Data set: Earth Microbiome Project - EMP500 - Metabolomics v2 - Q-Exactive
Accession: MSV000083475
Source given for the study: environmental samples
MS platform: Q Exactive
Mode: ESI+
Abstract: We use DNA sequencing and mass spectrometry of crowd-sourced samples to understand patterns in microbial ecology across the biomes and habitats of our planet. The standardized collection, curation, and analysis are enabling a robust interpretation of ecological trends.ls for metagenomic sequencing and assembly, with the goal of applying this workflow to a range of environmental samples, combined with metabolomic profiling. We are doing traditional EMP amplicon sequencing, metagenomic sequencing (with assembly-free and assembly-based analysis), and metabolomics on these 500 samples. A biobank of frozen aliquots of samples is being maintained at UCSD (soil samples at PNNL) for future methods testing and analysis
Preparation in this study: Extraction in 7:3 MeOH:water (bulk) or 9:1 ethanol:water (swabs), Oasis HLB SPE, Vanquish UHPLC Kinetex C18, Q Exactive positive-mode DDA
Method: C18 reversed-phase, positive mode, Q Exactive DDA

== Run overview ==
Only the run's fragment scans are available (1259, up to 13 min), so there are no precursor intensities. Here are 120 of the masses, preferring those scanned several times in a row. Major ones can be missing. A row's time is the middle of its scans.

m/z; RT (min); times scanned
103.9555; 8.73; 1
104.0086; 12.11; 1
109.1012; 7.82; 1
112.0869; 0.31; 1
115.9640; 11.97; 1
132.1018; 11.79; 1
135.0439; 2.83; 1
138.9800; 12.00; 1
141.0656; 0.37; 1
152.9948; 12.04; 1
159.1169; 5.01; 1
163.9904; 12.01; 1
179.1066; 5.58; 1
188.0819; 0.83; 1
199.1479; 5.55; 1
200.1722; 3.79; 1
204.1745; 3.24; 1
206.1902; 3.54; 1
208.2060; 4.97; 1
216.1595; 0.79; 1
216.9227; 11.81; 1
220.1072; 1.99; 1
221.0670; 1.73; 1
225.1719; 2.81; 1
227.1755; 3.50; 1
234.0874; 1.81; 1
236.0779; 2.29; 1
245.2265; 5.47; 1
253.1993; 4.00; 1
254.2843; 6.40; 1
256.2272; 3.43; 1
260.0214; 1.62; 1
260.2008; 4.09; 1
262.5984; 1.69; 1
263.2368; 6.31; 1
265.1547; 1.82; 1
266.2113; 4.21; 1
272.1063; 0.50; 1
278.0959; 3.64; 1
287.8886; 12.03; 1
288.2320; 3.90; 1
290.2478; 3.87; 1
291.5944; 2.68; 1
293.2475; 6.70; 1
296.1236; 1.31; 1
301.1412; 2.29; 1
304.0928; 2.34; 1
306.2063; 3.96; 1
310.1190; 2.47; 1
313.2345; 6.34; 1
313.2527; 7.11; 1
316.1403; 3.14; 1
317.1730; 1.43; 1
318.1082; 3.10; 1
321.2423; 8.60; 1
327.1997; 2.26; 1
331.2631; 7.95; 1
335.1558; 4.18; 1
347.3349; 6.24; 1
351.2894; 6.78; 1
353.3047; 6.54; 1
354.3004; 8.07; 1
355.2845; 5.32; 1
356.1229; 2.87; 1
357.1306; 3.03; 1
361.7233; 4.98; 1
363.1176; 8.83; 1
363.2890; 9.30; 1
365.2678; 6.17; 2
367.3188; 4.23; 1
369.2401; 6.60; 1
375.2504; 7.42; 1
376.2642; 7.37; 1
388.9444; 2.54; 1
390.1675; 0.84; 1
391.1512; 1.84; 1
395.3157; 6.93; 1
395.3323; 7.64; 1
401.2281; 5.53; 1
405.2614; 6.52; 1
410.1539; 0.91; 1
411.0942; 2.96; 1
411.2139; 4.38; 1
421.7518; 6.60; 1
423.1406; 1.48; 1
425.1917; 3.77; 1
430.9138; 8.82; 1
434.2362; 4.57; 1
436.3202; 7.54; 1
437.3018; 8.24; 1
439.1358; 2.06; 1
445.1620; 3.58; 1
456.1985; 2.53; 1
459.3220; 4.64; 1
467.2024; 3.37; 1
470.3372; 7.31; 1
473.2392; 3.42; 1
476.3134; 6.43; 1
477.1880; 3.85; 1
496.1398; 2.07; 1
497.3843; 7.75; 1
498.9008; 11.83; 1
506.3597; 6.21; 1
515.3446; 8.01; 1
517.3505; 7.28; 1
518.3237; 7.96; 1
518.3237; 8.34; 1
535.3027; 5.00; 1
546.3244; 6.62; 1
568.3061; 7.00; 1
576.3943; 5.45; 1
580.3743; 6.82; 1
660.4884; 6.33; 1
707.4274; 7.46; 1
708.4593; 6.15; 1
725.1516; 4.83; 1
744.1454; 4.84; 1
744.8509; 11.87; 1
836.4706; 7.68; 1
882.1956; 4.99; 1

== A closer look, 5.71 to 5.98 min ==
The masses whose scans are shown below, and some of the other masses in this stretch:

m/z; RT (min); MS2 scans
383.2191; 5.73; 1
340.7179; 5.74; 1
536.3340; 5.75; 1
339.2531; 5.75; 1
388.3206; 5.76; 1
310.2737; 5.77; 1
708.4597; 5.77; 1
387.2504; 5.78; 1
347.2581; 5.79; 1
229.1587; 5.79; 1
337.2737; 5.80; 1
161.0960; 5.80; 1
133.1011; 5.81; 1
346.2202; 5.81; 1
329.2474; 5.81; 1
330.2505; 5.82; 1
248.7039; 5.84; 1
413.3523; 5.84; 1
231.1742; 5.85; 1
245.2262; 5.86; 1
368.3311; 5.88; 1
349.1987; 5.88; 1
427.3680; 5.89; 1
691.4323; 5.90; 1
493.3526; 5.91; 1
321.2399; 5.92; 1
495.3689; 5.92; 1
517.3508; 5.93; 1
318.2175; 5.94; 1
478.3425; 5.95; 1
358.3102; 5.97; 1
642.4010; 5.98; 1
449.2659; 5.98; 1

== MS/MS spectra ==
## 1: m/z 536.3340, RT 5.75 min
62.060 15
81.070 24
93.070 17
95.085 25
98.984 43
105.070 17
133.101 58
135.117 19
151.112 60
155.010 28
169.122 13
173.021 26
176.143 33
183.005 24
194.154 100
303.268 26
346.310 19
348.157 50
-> [M+H]+ of C26H50NO8P; a weak lead is CCCCCCC=CCCCCCCCCCC(=O)NCCOP(=O)(O)OCC(O)COC(=O)CC or something close to it. Confidence 0.50.
Peak assignments:
m/z 62.060 C2H8NO+
m/z 81.070 C6H9+
m/z 93.070 C7H9+
m/z 95.085 C7H11+
m/z 98.984 H4O4P+
m/z 105.070 C8H9+
m/z 133.101 C10H13+
m/z 135.117 C10H15+
m/z 151.112 C10H15O+
m/z 155.010 C3H8O5P+
m/z 169.122 C10H17O2+
m/z 173.021 C3H10O6P+
m/z 176.143 C12H18N+
m/z 183.005 C4H8O6P+
m/z 194.154 C12H20NO+
m/z 303.268 C21H35O+
m/z 346.310 C23H40NO+
m/z 348.157 C15H27NO6P+

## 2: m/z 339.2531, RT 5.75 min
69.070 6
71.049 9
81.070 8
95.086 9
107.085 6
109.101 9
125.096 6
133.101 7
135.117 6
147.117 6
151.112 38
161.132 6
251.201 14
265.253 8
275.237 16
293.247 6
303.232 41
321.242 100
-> Likely formula C20H34O4 ([M+H]+, ion C20H35O4+). Confidence 0.80.
Peak assignments:
m/z 69.070 C5H9+
m/z 71.049 C4H7O+
m/z 81.070 C6H9+
m/z 95.086 C7H11+
m/z 107.085 C8H11+
m/z 109.101 C8H13+
m/z 125.096 C8H13O+
m/z 133.101 C10H13+
m/z 135.117 C10H15+
m/z 147.117 C11H15+
m/z 151.112 C10H15O+
m/z 161.132 C12H17+
m/z 251.201 C16H27O2+ (C4H8O2 lost)
m/z 265.253 C18H33O+ (C2H2O3 lost)
m/z 275.237 C19H31O+ (CH2O2 + H2O lost)
m/z 293.247 C19H33O2+ (CH2O2 lost)
m/z 303.232 C20H31O2+ (2 H2O lost)
m/z 321.242 C20H33O3+ (H2O lost)

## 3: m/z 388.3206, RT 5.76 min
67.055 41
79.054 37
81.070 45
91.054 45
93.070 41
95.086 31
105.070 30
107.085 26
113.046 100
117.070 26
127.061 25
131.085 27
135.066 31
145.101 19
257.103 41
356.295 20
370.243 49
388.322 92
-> Tentative composition C25H42NO2+. Confidence 0.84.
Peak assignments:
m/z 67.055 C5H7+
m/z 79.054 C6H7+
m/z 81.070 C6H9+
m/z 91.054 C7H7+
m/z 93.070 C7H9+
m/z 95.086 C7H11+
m/z 105.070 C8H9+
m/z 107.085 C8H11+
m/z 117.070 C9H9+
m/z 131.085 C10H11+
m/z 145.101 C11H13+
m/z 356.295 C24H38NO+ (CH4O lost)
m/z 388.322 C25H42NO2+ precursor

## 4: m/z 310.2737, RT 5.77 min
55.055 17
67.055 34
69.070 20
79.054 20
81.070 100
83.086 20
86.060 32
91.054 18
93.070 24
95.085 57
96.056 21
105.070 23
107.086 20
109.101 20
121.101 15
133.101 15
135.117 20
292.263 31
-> The ion is C19H36NO2+. Confidence 1.00.
Peak assignments:
m/z 55.055 C4H7+
m/z 67.055 C5H7+
m/z 69.070 C5H9+
m/z 79.054 C6H7+
m/z 81.070 C6H9+
m/z 83.086 C6H11+
m/z 86.060 C4H8NO+
m/z 91.054 C7H7+
m/z 93.070 C7H9+
m/z 95.085 C7H11+
m/z 105.070 C8H9+
m/z 107.086 C8H11+
m/z 109.101 C8H13+
m/z 121.101 C9H13+
m/z 133.101 C10H13+
m/z 135.117 C10H15+
m/z 292.263 C19H34NO+ (H2O lost)

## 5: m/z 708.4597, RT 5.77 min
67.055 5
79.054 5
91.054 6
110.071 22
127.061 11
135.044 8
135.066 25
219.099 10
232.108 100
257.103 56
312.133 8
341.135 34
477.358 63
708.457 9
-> Fragments with one fitting formula: 135.066 C6H7N4+, 110.071 C5H8N3+, 91.054 C7H7+. Commonly read as 110.071 (histidine immonium), though other structures fit.

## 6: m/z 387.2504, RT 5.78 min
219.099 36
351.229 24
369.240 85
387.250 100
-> The ion is C22H36NaO4+. Confidence 0.99.
Chance of each structure for C22H36O4 [M+Na]+:
0.14 Ciprostene (calcium salt), CCCCCC(O)C=CC1C(O)CC2(C)CC(=CCCCC(=O)O)CC12
0.86 none of these
Peak assignments:
m/z 219.099 C11H16NaO3+
m/z 369.240 C22H34NaO3+ (H2O lost)
m/z 387.250 C22H36NaO4+ precursor

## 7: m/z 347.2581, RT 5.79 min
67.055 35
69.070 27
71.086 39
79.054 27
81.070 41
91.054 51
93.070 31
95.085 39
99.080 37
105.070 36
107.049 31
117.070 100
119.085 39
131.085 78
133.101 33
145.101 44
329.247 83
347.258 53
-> The ion is C22H35O3+. Confidence 1.00.
Peak assignments:
m/z 67.055 C5H7+
m/z 69.070 C5H9+
m/z 71.086 C5H11+
m/z 79.054 C6H7+
m/z 81.070 C6H9+
m/z 91.054 C7H7+
m/z 93.070 C7H9+
m/z 95.085 C7H11+
m/z 99.080 C6H11O+
m/z 105.070 C8H9+
m/z 107.049 C7H7O+
m/z 117.070 C9H9+
m/z 119.085 C9H11+
m/z 131.085 C10H11+
m/z 133.101 C10H13+
m/z 145.101 C11H13+
m/z 329.247 C22H33O2+ (H2O lost)
m/z 347.258 C22H35O3+ precursor

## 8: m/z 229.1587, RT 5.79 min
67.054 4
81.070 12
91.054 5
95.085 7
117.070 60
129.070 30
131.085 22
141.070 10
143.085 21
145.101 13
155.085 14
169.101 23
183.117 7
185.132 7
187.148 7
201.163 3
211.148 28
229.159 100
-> The ion is C16H21O+. Confidence 1.00.
Peak assignments:
m/z 67.054 C5H7+
m/z 81.070 C6H9+
m/z 91.054 C7H7+
m/z 95.085 C7H11+
m/z 117.070 C9H9+
m/z 129.070 C10H9+
m/z 131.085 C10H11+ (C6H10O lost)
m/z 141.070 C11H9+ (C5H12O lost)
m/z 143.085 C11H11+ (C5H10O lost)
m/z 145.101 C11H13+ (C5H8O lost)
m/z 155.085 C12H11+ (C4H10O lost)
m/z 169.101 C13H13+ (C3H8O lost)
m/z 183.117 C14H15+ (C2H6O lost)
m/z 185.132 C14H17+ (C2H4O lost)
m/z 187.148 C14H19+ (C2H2O lost)
m/z 201.163 C15H21+ (CO lost)
m/z 211.148 C16H19+ (H2O lost)
m/z 229.159 C16H21O+ precursor

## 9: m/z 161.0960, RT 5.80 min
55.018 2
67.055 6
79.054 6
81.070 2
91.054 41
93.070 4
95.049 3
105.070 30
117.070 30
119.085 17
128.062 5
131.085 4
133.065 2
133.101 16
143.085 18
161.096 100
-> The ion is C11H13O+. Possibly formed in the source. Confidence 1.00.
Peak assignments:
m/z 55.018 C3H3O+
m/z 67.055 C5H7+ (C6H6O lost)
m/z 79.054 C6H7+ (C5H6O lost)
m/z 81.070 C6H9+ (C5H4O lost)
m/z 91.054 C7H7+ (C4H6O lost)
m/z 93.070 C7H9+ (C4H4O lost)
m/z 95.049 C6H7O+ (C5H6 lost)
m/z 105.070 C8H9+ (C3H4O lost)
m/z 117.070 C9H9+ (C2H4O lost)
m/z 119.085 C9H11+ (C2H2O lost)
m/z 128.062 C10H8+•
m/z 131.085 C10H11+ (CH2O lost)
m/z 133.065 C9H9O+ (C2H4 lost)
m/z 133.101 C10H13+ (CO lost)
m/z 143.085 C11H11+ (H2O lost)
m/z 161.096 C11H13O+ precursor

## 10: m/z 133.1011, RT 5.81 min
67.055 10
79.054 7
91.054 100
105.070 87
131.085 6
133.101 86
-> The ion is C10H13+. Confidence 1.00.
Peak assignments:
m/z 67.055 C5H7+ (C5H6 lost)
m/z 79.054 C6H7+ (C4H6 lost)
m/z 91.054 C7H7+ (C3H6 lost)
m/z 105.070 C8H9+ (C2H4 lost)
m/z 133.101 C10H13+ precursor

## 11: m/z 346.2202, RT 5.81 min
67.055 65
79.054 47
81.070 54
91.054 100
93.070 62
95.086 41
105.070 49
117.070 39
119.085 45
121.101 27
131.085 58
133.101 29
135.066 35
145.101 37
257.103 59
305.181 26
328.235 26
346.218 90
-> Candidate ion formulas, none certain: C21H32NOS+, score 0.68. Top candidate: [M+H]+ of C21H31NOS. Assuming C21H32NOS+: assigned ions: 145.101 C11H13+, 133.101 C10H13+, 131.085 C10H11+, 121.101 C9H13+, 119.085 C9H11+, 117.070 C9H9+, 105.070 C8H9+, 95.086 C7H11+, 93.070 C7H9+, 91.054 C7H7+, 81.070 C6H9+, 79.054 C6H7+, 67.055 C5H7+.

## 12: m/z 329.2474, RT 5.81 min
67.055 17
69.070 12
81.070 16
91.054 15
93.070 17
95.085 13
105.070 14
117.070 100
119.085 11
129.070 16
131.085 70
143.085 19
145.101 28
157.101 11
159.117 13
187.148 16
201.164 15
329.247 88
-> The ion is C22H33O2+. Confidence 1.00.
Peak assignments:
m/z 67.055 C5H7+
m/z 69.070 C5H9+
m/z 81.070 C6H9+
m/z 91.054 C7H7+
m/z 93.070 C7H9+
m/z 95.085 C7H11+
m/z 105.070 C8H9+
m/z 117.070 C9H9+
m/z 119.085 C9H11+
m/z 129.070 C10H9+
m/z 131.085 C10H11+
m/z 143.085 C11H11+
m/z 145.101 C11H13+
m/z 157.101 C12H13+
m/z 159.117 C12H15+
m/z 187.148 C14H19+
m/z 201.164 C15H21+
m/z 329.247 C22H33O2+ precursor

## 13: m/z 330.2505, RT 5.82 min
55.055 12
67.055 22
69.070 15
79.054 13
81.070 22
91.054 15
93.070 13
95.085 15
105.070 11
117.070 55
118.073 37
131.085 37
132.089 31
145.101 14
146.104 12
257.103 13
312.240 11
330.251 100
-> Probably FA 22:5;O, C22H34O3, as [M+H-H2O]+. What was isolated is the M+1 isotope of that ion. Confidence 0.73.

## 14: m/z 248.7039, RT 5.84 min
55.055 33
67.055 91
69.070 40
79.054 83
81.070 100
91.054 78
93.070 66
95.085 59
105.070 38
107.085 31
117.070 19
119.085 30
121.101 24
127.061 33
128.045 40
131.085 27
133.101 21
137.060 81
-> Unknown.

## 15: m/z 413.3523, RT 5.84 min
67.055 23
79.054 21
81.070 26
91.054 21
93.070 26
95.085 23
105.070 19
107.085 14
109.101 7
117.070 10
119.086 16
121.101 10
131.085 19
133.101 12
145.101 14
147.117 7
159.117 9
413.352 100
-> Candidate ion formulas, none certain: C27H45N2O+, score 0.74. Top candidate: [M+H]+ of C27H44N2O. Assuming C27H45N2O+: assigned product ions: 159.117 C12H15+, 147.117 C11H15+, 145.101 C11H13+, 133.101 C10H13+, 131.085 C10H11+, 121.101 C9H13+, 119.086 C9H11+, 117.070 C9H9+, 109.101 C8H13+, 107.085 C8H11+, 105.070 C8H9+, 95.085 C7H11+, 93.070 C7H9+, 91.054 C7H7+, 81.070 C6H9+, 79.054 C6H7+, 67.055 C5H7+.

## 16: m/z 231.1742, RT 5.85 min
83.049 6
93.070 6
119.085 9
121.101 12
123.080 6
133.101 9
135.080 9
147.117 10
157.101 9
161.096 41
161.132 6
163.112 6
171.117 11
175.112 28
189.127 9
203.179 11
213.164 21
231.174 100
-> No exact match. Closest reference: Nootkatone, C=C(C)C1CCC2=CC(=O)CC(C)C2(C)C1 ([M+H]+ 219.1743), shifted by +12.0000 (+C). 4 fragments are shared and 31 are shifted. So [M+H]+ of C16H22O. The scaffold is a hypothesis.
Peak assignments:
m/z 83.049 C5H7O+
m/z 93.070 C7H9+
m/z 119.085 C9H11+
m/z 121.101 C9H13+
m/z 123.080 C8H11O+
m/z 133.101 C10H13+ (C6H10O lost)
m/z 135.080 C9H11O+ (C7H12 lost)
m/z 147.117 C11H15+ (C5H8O lost)
m/z 157.101 C12H13+ (C4H10O lost)
m/z 161.096 C11H13O+ (C5H10 lost)
m/z 161.132 C12H17+ (C4H6O lost)
m/z 163.112 C11H15O+ (C5H8 lost)
m/z 171.117 C13H15+ (C3H8O lost)
m/z 175.112 C12H15O+ (C4H8 lost)
m/z 189.127 C13H17O+ (C3H6 lost)
m/z 203.179 C15H23+ (CO lost)
m/z 213.164 C16H21+ (H2O lost)
m/z 231.174 C16H23O+ precursor

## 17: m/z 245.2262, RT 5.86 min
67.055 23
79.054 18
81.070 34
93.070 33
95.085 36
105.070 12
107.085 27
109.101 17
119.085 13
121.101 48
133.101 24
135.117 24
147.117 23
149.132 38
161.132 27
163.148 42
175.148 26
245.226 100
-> The ion is C18H29+. Confidence 1.00.
Peak assignments:
m/z 67.055 C5H7+
m/z 79.054 C6H7+
m/z 81.070 C6H9+
m/z 93.070 C7H9+
m/z 95.085 C7H11+
m/z 105.070 C8H9+
m/z 107.085 C8H11+
m/z 109.101 C8H13+
m/z 119.085 C9H11+
m/z 121.101 C9H13+
m/z 133.101 C10H13+
m/z 135.117 C10H15+
m/z 147.117 C11H15+ (C7H14 lost)
m/z 149.132 C11H17+ (C7H12 lost)
m/z 161.132 C12H17+ (C6H12 lost)
m/z 163.148 C12H19+ (C6H10 lost)
m/z 175.148 C13H19+ (C5H10 lost)
m/z 245.226 C18H29+ precursor

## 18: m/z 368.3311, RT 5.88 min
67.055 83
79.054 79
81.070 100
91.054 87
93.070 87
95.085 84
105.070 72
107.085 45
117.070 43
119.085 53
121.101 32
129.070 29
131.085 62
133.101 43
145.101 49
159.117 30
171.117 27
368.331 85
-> Tentative composition C26H42N+. Confidence 0.68.
Peak assignments:
m/z 67.055 C5H7+
m/z 79.054 C6H7+
m/z 81.070 C6H9+
m/z 91.054 C7H7+
m/z 93.070 C7H9+
m/z 95.085 C7H11+
m/z 105.070 C8H9+
m/z 107.085 C8H11+
m/z 117.070 C9H9+
m/z 119.085 C9H11+
m/z 121.101 C9H13+
m/z 129.070 C10H9+
m/z 131.085 C10H11+
m/z 133.101 C10H13+
m/z 145.101 C11H13+
m/z 159.117 C12H15+
m/z 171.117 C13H15+
m/z 368.331 C26H42N+ precursor

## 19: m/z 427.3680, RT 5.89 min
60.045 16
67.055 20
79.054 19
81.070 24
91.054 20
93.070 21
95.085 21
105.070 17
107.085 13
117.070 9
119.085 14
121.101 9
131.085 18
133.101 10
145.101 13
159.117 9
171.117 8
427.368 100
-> Candidate ion formulas, none certain: C28H47N2O+, score 0.74. Top candidate: [M+H]+ of C28H46N2O. Assuming C28H47N2O+: assigned product ions: 171.117 C13H15+, 159.117 C12H15+, 145.101 C11H13+, 133.101 C10H13+, 131.085 C10H11+, 121.101 C9H13+, 119.085 C9H11+, 117.070 C9H9+, 107.085 C8H11+, 105.070 C8H9+, 95.085 C7H11+, 93.070 C7H9+, 91.054 C7H7+, 81.070 C6H9+, 79.054 C6H7+, 67.055 C5H7+, 60.045 C2H6NO+.

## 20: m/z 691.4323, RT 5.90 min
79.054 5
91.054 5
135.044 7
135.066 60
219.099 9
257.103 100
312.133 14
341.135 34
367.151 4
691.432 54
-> Fragments with one fitting formula: 135.066 C6H7N4+, 91.054 C7H7+.

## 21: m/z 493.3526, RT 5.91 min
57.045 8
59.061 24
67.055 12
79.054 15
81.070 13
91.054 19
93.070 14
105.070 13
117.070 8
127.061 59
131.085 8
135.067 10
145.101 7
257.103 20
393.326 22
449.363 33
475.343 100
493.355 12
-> Losses from the precursor: CO2 to 449.363. Fragments with one fitting formula: 145.101 C11H13+, 135.067 C6H7N4+, 131.085 C10H11+, 117.070 C9H9+, 105.070 C8H9+, 93.070 C7H9+, 91.054 C7H7+, 81.070 C6H9+, 79.054 C6H7+, 67.055 C5H7+, 59.061 C2H7N2+, 57.045 C2H5N2+. Commonly read as 91.054 (benzyl or tropylium), though other structures fit. Candidate ion formulas, none certain: C30H45N4O2+, score 0.46.

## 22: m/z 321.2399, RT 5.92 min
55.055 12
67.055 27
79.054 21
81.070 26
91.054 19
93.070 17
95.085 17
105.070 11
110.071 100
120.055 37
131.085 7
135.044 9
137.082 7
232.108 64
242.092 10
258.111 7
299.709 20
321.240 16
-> The ion is C18H34NaO3+. This ion alone may not settle the call.

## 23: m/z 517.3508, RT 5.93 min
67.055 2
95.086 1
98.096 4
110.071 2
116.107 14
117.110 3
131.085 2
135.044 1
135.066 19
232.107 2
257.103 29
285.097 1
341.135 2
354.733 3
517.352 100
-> Fragments with one fitting formula: 135.066 C6H7N4+, 116.107 C6H14NO+, 110.071 C5H8N3+, 98.096 C6H12N+, 67.055 C5H7+.

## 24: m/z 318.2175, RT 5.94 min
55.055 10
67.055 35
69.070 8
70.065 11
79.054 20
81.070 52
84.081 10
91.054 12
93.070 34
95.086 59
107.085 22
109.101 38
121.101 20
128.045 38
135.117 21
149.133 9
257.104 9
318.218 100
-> Level 4: C18H28N3O2+.
Peak assignments:
m/z 55.055 C4H7+
m/z 67.055 C5H7+
m/z 69.070 C5H9+
m/z 70.065 C4H8N+
m/z 79.054 C6H7+
m/z 81.070 C6H9+
m/z 84.081 C5H10N+
m/z 91.054 C7H7+
m/z 93.070 C7H9+
m/z 95.086 C7H11+
m/z 107.085 C8H11+
m/z 109.101 C8H13+
m/z 121.101 C9H13+
m/z 128.045 C4H6N3O2+
m/z 135.117 C10H15+
m/z 149.133 C11H17+
m/z 318.218 C18H28N3O2+ precursor

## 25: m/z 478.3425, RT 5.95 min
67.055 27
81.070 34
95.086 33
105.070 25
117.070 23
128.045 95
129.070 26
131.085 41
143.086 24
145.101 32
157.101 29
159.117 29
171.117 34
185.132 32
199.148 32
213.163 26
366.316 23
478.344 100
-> Fragments with one fitting formula: 171.117 C13H15+, 159.117 C12H15+, 157.101 C12H13+, 145.101 C11H13+, 143.086 C11H11+, 131.085 C10H11+, 129.070 C10H9+, 117.070 C9H9+, 105.070 C8H9+, 95.086 C7H11+, 81.070 C6H9+, 67.055 C5H7+. Candidate ion formulas, none certain: C30H44N3O2+, score 0.45.

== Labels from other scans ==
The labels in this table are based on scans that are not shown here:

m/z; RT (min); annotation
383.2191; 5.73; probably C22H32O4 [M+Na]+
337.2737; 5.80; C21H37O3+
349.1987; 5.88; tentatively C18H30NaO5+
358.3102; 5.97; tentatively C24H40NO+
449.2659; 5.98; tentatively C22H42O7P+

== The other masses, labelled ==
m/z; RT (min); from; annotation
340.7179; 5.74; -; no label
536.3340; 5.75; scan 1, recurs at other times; tentatively CCCCCCC=CCCCCCCCCCC(=O)NCCOP(=O)(O)OCC(O)COC(=O)CC or an isomer, C26H50NO8P [M+H]+ (perhaps background, or a peak's tail)
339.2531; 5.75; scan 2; probably C20H34O4 [M+H]+
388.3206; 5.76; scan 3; tentatively C25H42NO2+
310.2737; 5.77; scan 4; C19H36NO2+
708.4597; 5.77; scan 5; no label
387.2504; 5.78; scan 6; C22H36NaO4+
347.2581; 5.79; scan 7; C22H35O3+
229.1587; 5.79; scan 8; C16H21O+
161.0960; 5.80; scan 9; C11H13O+
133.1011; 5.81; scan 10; C10H13+
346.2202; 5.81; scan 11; no label
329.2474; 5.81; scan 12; C22H33O2+
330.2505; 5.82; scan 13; perhaps an isotope peak of C22H33O2+
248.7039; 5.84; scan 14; no label
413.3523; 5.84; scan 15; no label
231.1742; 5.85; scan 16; probably C16H22O [M+H]+
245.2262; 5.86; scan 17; C18H29+
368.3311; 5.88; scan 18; tentatively C26H42N+
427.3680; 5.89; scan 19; no label
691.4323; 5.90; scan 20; no label
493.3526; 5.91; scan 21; no label
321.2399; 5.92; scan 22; probably C18H34NaO3+
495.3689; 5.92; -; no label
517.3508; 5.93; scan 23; no label
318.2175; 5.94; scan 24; C18H28N3O2+
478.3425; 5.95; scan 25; no label
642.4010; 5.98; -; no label